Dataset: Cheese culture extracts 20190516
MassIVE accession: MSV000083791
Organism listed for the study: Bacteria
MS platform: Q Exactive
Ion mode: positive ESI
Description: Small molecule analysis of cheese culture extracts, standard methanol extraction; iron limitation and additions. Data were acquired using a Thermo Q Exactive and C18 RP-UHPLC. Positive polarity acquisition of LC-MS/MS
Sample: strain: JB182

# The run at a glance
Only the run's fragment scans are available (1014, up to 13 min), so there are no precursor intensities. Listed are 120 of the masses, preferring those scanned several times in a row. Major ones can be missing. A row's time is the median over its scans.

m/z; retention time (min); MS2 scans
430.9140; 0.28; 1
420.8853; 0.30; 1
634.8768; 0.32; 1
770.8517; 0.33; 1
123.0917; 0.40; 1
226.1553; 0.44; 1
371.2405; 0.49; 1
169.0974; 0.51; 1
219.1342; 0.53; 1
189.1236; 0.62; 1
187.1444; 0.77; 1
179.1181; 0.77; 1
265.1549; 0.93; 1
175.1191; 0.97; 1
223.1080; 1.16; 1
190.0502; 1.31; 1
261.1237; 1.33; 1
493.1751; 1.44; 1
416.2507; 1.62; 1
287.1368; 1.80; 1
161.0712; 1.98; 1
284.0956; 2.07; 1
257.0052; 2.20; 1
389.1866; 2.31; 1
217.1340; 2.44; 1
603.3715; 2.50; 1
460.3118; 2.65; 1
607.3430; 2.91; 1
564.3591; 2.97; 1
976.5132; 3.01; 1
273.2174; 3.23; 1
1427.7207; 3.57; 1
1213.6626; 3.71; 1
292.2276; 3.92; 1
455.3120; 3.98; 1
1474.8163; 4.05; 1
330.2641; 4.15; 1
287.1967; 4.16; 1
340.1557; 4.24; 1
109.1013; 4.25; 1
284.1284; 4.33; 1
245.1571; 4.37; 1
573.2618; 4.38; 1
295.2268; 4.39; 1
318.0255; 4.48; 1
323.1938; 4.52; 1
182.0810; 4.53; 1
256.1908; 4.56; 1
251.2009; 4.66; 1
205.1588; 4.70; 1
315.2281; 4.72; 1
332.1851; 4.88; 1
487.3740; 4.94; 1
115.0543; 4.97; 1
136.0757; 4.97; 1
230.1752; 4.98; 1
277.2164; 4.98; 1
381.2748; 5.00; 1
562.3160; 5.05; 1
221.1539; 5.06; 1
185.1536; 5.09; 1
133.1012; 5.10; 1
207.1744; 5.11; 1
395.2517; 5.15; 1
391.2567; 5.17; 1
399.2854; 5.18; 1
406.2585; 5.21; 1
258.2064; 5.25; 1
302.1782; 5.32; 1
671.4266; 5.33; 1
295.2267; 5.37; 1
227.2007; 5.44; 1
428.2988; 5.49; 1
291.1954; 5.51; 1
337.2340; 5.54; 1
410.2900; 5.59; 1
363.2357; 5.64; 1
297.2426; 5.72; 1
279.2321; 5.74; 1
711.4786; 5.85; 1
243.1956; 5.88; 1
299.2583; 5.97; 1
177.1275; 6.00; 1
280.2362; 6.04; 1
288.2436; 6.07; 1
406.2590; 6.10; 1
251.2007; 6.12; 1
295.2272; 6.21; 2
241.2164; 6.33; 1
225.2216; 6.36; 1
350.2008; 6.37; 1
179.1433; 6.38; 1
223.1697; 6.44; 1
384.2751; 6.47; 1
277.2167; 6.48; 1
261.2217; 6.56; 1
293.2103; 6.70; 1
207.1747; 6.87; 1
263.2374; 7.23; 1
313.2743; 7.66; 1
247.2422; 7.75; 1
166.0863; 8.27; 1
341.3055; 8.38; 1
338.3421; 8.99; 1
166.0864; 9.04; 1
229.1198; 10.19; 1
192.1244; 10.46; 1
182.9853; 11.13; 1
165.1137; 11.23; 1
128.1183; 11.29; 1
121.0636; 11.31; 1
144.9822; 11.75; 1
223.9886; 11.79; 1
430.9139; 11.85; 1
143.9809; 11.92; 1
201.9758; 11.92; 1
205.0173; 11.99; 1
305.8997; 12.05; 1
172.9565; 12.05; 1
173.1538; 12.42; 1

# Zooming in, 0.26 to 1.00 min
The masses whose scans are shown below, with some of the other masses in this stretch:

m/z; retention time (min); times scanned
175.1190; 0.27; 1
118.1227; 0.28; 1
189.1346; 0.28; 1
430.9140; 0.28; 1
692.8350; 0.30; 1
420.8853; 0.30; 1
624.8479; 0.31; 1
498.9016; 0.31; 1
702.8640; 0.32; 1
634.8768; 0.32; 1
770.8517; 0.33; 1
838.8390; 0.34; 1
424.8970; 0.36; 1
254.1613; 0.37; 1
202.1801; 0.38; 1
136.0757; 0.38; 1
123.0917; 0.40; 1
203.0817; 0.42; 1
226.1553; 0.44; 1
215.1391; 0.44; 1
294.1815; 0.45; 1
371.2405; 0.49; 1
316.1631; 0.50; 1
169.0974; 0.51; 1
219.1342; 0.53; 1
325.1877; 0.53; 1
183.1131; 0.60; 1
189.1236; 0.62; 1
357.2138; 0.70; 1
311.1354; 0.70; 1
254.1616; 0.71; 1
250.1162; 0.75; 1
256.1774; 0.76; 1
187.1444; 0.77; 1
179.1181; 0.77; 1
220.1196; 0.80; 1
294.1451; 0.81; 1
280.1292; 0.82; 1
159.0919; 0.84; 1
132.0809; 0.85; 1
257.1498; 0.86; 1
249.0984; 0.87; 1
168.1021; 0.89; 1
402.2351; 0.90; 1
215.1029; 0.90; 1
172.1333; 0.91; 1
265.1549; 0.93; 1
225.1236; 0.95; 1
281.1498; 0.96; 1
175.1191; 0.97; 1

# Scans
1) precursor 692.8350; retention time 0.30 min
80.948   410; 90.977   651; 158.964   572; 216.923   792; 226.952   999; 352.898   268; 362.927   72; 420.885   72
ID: Reads as inorganic or metal-containing ion.

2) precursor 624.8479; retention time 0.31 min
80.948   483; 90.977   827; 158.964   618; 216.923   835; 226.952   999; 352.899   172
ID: Reads as inorganic or metal-containing ion.

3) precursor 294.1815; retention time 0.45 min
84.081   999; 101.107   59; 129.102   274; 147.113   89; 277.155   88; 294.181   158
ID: [M+H]+ of C15H23N3O3; a weak lead is Lysylphenylalanine, NCCCCC(N)C(=O)NC(Cc1ccccc1)C(=O)O or something close to it. Likely class: Carboxylic acids and derivatives.
Chance of each structure for C15H23N3O3 [M+H]+: Lysylphenylalanine, NCCCCC(N)C(=O)NC(Cc1ccccc1)C(=O)O, p=44%; phenylalanyllysine, NCCCCC(NC(=O)C(N)Cc1ccccc1)C(=O)O, p=6%; none of these, p=50%
Assigned peaks: 84.081 C5H10N+; 101.107 C5H13N2+; 129.102 C6H13N2O+; 147.113 C6H15N2O2+; 277.155 C15H21N2O3+; 294.181 precursor

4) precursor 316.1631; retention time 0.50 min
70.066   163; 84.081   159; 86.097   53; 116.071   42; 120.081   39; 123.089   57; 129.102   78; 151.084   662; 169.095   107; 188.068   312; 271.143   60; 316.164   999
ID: Appears at about the same time as scan 3, and the two masses fit one molecule, C15H23N3O3, as [M+H]+ there and [M+Na]+ here. [M+Na]+ of C15H23N3O3; a weak lead is Lysylphenylalanine, NCCCCC(N)C(=O)NC(Cc1ccccc1)C(=O)O or something close to it.
Assigned peaks: 70.066 C4H8N+; 84.081 C5H10N+; 86.097 C5H12N+; 116.071 C5H10NO2+; 120.081 C8H10N+; 123.089 C5H12N2Na+; 129.102 C6H13N2O+; 151.084 C6H12N2NaO+; 169.095 C6H14N2NaO2+; 188.068 C9H11NNaO2+; 271.143 C14H20N2NaO2+; 316.164 precursor

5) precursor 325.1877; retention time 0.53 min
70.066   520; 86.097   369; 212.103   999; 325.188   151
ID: Tentative formulas, best first: C15H25N4O4+ 0.64. Top candidate: [M+H]+ of C15H24N4O4. Under C15H25N4O4+: assigned ions: 212.103 C9H14N3O3+, 86.097 C5H12N+, 70.066 C4H8N+. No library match.

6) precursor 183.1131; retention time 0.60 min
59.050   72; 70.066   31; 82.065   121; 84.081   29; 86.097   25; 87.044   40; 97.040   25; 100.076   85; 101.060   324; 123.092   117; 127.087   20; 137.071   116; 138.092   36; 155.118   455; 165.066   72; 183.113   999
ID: Best ion formula, uncertain: C9H15N2O2+.
Assigned peaks: 59.050 C3H7O+; 70.066 C4H8N+; 82.065 C5H8N+; 84.081 C5H10N+; 86.097 C5H12N+; 87.044 C4H7O2+; 97.040 C4H5N2O+; 100.076 C5H10NO+; 101.060 C5H9O2+; 123.092 C7H11N2+; 127.087 C6H11N2O+; 137.071 C7H9N2O+; 138.092 C8H12NO+; 155.118 C8H15N2O+; 183.113 precursor

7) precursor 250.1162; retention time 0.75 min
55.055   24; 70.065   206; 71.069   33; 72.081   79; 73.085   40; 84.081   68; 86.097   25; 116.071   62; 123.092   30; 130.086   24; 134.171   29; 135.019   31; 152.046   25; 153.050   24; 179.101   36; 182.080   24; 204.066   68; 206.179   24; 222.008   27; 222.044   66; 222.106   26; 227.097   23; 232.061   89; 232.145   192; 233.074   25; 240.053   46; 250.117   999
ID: Best ion formula, uncertain: C10H17N3NaO3+. This ion alone may not settle the call.

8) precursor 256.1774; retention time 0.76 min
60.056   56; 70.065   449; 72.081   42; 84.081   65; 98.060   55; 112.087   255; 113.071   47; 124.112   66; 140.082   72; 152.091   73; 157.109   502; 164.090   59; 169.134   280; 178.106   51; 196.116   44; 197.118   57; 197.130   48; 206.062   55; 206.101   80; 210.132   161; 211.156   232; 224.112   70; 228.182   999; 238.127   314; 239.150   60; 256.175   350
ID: Best ion formula, uncertain: C11H22N5O2+.
Assigned peaks: 70.065 C4H8N+; 72.081 C4H10N+; 84.081 C5H10N+; 98.060 C5H8NO+; 112.087 C5H10N3+; 113.071 C5H9N2O+; 124.112 C8H14N+; 140.082 C6H10N3O+; 157.109 C6H13N4O+; 169.134 C9H17N2O+; 211.156 C10H19N4O+; 228.182 C10H22N5O+; 239.150 C11H19N4O2+; 256.175 precursor

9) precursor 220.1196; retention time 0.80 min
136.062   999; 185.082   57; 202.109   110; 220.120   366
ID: Zeatin, C10H13N5O, [M+H]+, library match (level 2). SMILES c1nc2ncnc(NCC=C(C)CO)c2[nH]1 No standard was run, so an isomer is possible.
Assigned peaks: 136.062 C5H6N5+ protonated adenine; 185.082 C10H9N4+; 202.109 C10H12N5+; 220.120 precursor

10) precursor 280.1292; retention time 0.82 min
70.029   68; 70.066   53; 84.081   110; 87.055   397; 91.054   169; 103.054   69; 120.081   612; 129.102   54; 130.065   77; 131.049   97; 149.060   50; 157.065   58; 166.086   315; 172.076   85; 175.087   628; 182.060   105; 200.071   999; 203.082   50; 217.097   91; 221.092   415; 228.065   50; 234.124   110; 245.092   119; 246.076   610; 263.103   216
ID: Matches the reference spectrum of asparaginyl-phenylalanine. Formula C13H17N3O4, ion [M+H]+, structure O=C(O)C(Cc1ccccc1)NC(=O)C(N)CC(N)=O. No standard was run, so an isomer is possible. (Organic acids and derivatives > Carboxylic acids and derivatives).
Assigned peaks: 70.029 C3H4NO+; 70.066 C4H8N+; 84.081 C5H10N+; 87.055 C3H7N2O+; 91.054 C7H7+ benzyl/tropylium; 103.054 C8H7+; 120.081 C8H10N+ phenylalanine immonium; 130.065 C9H8N+; 131.049 C9H7O+; 149.060 C9H9O2+ (piece *C(Cc1ccccc1)C(=O)O); 157.065 C11H9O+; 166.086 C9H12NO2+ (piece *NC(Cc1ccccc1)C(=O)O); 172.076 C11H10NO+; 175.087 C10H11N2O+; 182.060 C12H8NO+; 200.071 C12H10NO2+; 203.082 C11H11N2O2+; 217.097 C12H13N2O2+; 221.092 C11H13N2O3+ (piece *C(N)C(=O)NC(Cc1ccccc1)C(=O)O); 234.124 C12H16N3O2+; 245.092 C13H13N2O3+; 263.103 C13H15N2O4+

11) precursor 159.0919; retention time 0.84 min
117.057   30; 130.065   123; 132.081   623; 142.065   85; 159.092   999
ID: C10H11N2+; most likely C10H10N2 as [M+H]+. No structure assigned.
Chance of each structure for C10H10N2 [M+H]+: 1,2,3,4-tetrahydropyrrolo[2,3-b]indole, c1ccc2c3c([nH]c2c1)NCC3, p=13%; none of these, p=87%
Assigned peaks: 130.065 C9H8N+; 132.081 C9H10N+; 142.065 C10H8N+; 159.092 precursor

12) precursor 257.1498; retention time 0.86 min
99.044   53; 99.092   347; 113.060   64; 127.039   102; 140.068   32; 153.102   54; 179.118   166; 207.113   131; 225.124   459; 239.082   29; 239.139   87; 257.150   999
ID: Composition C12H21N2O4+; not identified further.
Assigned peaks: 99.044 C5H7O2+; 99.092 C5H11N2+; 113.060 C6H9O2+; 127.039 C6H7O3+; 153.102 C8H13N2O+; 179.118 C10H15N2O+; 207.113 C11H15N2O2+; 225.124 C11H17N2O3+; 239.139 C12H19N2O3+; 257.150 precursor

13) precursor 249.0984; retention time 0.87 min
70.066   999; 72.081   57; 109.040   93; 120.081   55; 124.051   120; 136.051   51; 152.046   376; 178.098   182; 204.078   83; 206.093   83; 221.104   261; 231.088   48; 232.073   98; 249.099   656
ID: Composition C11H13N4O3+; not identified further.
Assigned peaks: 70.066 C4H8N+; 109.040 C5H5N2O+; 120.081 C8H10N+; 124.051 C5H6N3O+; 136.051 C6H6N3O+; 152.046 C6H6N3O2+; 178.098 C9H12N3O+; 204.078 C10H10N3O2+; 206.093 C10H12N3O2+; 221.104 C10H13N4O2+; 231.088 C11H11N4O2+; 232.073 C11H10N3O3+; 249.099 precursor

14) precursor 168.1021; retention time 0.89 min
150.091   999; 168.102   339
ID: C9H14NO2+; most likely C9H13NO2 as [M+H]+. No structure assigned.
Chance of each structure for C9H13NO2 [M+H]+: 5-acetyl-2,6-dimethyl-2,3-dihydro-1H-pyridin-4-one, CC(=O)C1=C(C)NC(C)CC1=O, p=11%; none of these, p=89%
Assigned peaks: 150.091 C9H12NO+; 168.102 precursor

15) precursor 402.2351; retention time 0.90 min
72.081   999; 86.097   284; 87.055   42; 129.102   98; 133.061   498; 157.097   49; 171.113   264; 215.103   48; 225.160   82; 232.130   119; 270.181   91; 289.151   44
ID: C17H32N5O6+; most likely C17H31N5O6 as [M+H]+. No structure assigned. Likely class: Polypeptides.
Chance of each structure for C17H31N5O6 [M+H]+: CCC(C)C(N)C(=O)NCC(=O)NC(C(=O)NC(CC(N)=O)C(=O)O)C(C)C (in silico), p=10%; CC(C)CC(N)C(=O)NCC(=O)NC(C(=O)NC(CC(N)=O)C(=O)O)C(C)C (in silico), p=6%; none of these, p=84%
Assigned peaks: 72.081 C4H10N+; 86.097 C5H12N+; 87.055 C3H7N2O+; 129.102 C6H13N2O+; 133.061 C4H9N2O3+; 157.097 C7H13N2O2+; 171.113 C8H15N2O2+; 215.103 C9H15N2O4+; 225.160 C12H21N2O2+; 232.130 C9H18N3O4+; 270.181 C13H24N3O3+; 289.151 C11H21N4O5+

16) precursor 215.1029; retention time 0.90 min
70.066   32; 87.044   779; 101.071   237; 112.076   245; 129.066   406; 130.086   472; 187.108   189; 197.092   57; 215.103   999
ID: C9H15N2O4+; most likely C9H14N2O4 as [M+H]+. No structure assigned. Likely class: Carboxylic acids and derivatives.
Assigned peaks: 70.066 C4H8N+; 87.044 C4H7O2+; 101.071 C4H9N2O+; 112.076 C6H10NO+; 129.066 C5H9N2O2+; 130.086 C6H12NO2+; 187.108 C8H15N2O3+; 197.092 C9H13N2O3+; 215.103 precursor

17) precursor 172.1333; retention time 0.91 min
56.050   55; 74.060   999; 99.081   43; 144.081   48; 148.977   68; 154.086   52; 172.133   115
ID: Level 3: C9H17NO2 | [M+H]+ | CC1(C)CC(=O)CC(C)(C)N1O or isomer.
Assigned peaks: 56.050 C3H6N+; 74.060 C3H8NO+; 99.081 C6H11O+; 172.133 precursor

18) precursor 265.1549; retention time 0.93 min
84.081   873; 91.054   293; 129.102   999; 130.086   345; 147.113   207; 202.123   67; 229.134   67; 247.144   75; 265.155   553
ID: C14H21N2O3+; most likely C14H20N2O3 as [M+H]+. No structure assigned. Likely class: Carboxylic acids and derivatives.
Chance of each structure for C14H20N2O3 [M+H]+: 6-amino-2-[(2-phenylacetyl)amino]hexanoic acid, NCCCCC(NC(=O)Cc1ccccc1)C(=O)O (in silico), p=12%; none of these, p=88%
Assigned peaks: 84.081 C5H10N+; 91.054 C7H7+; 129.102 C6H13N2O+; 130.086 C6H12NO2+; 147.113 C6H15N2O2+; 202.123 C13H16NO+; 229.134 C14H17N2O+; 247.144 C14H19N2O2+; 265.155 precursor

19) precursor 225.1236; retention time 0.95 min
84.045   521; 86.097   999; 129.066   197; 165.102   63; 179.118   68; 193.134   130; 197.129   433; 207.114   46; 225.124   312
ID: Composition C11H17N2O3+; not identified further. Likely class: Carboxylic acids and derivatives.
Chance of each structure: Pyroglutamylleucine, CC(C)CC(NC(=O)C1CCC(=O)N1)C(=O)O as [M+H-H2O]+, p=14%; CC(C)CC1NC(=O)C(CCC(=O)O)NC1=O as [M+H-H2O]+, p=13%; CC(C)CC1NC(=O)C2CC(=O)CN2C1=O as [M+H]+ (in silico), p=3%; none of these, p=70%
Assigned peaks: 84.045 C4H6NO+; 86.097 C5H12N+; 129.066 C5H9N2O2+; 165.102 C9H13N2O+; 179.118 C10H15N2O+; 197.129 C10H17N2O2+; 225.124 precursor

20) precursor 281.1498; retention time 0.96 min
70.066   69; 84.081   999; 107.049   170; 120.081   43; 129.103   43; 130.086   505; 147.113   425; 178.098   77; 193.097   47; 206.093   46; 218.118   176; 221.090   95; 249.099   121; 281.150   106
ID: Level 3: related to the [M+H]+ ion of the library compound, NCCCCC(NC(=O)Cc1ccccc1)C(=O)O, with +O (+15.9949 Da). So [M+H]+ of C14H20N2O4. Treat the relationship as a lead only.
Assigned peaks: 84.081 C5H10N+; 107.049 C7H7O+; 129.103 C6H13N2O+; 130.086 C6H12NO2+; 147.113 C6H15N2O2+; 218.118 C13H16NO2+; 281.150 precursor

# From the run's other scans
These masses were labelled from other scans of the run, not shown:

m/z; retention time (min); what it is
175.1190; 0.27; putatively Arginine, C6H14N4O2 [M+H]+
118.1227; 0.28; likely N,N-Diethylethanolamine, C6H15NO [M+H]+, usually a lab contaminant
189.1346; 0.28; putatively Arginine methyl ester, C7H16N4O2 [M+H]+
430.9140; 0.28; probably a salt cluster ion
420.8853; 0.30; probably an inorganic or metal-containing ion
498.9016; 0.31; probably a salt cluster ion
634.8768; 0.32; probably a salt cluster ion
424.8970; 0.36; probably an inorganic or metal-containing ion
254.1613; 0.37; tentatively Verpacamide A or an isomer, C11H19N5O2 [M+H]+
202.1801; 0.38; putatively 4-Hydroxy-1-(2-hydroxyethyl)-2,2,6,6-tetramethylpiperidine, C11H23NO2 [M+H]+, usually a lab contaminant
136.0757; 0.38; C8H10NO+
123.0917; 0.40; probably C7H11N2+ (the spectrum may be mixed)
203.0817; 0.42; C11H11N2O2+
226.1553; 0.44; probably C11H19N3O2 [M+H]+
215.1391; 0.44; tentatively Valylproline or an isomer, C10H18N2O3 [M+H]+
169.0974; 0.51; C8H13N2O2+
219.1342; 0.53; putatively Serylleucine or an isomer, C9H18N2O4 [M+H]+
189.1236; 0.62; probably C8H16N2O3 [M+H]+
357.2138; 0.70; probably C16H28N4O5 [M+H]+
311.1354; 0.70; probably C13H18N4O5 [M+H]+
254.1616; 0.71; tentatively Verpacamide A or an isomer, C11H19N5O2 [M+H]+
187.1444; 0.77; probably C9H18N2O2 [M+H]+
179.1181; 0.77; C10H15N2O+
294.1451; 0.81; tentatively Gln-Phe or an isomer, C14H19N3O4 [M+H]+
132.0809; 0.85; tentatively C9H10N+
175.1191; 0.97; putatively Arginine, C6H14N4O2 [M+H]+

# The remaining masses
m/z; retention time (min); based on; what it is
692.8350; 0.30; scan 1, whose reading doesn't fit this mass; unlabelled
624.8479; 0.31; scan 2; probably an inorganic or metal-containing ion
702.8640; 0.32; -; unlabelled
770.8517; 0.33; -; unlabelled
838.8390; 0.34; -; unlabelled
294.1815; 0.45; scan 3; tentatively Lysylphenylalanine or an isomer, C15H23N3O3 [M+H]+
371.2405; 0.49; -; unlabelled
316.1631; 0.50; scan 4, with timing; probably [M+Na]+ of the molecule that gives 294.1815 (tentatively Lysylphenylalanine or an isomer)
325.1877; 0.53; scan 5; unlabelled
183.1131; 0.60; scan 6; tentatively C9H15N2O2+
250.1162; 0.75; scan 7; tentatively C10H17N3NaO3+
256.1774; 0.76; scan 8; tentatively C11H22N5O2+
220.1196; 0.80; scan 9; putatively Zeatin, C10H13N5O [M+H]+
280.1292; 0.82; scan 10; putatively asparaginyl-phenylalanine, C13H17N3O4 [M+H]+
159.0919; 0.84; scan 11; probably C10H10N2 [M+H]+
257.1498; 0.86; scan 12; C12H21N2O4+
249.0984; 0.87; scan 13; C11H13N4O3+
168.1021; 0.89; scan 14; probably C9H13NO2 [M+H]+
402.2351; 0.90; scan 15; probably C17H31N5O6 [M+H]+
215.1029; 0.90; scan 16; probably C9H14N2O4 [M+H]+
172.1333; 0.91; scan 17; tentatively CC1(C)CC(=O)CC(C)(C)N1O or an isomer, C9H17NO2 [M+H]+, usually a lab contaminant
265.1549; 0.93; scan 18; probably C14H20N2O3 [M+H]+
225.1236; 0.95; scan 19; C11H17N2O3+
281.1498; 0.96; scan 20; probably C14H20N2O4 [M+H]+

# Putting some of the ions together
- At 0.45 min, 2 masses probably come from one molecule, tentatively Lysylphenylalanine or an isomer (C15H23N3O3): 294.1815 [M+H]+ and 316.1631 [M+Na]+.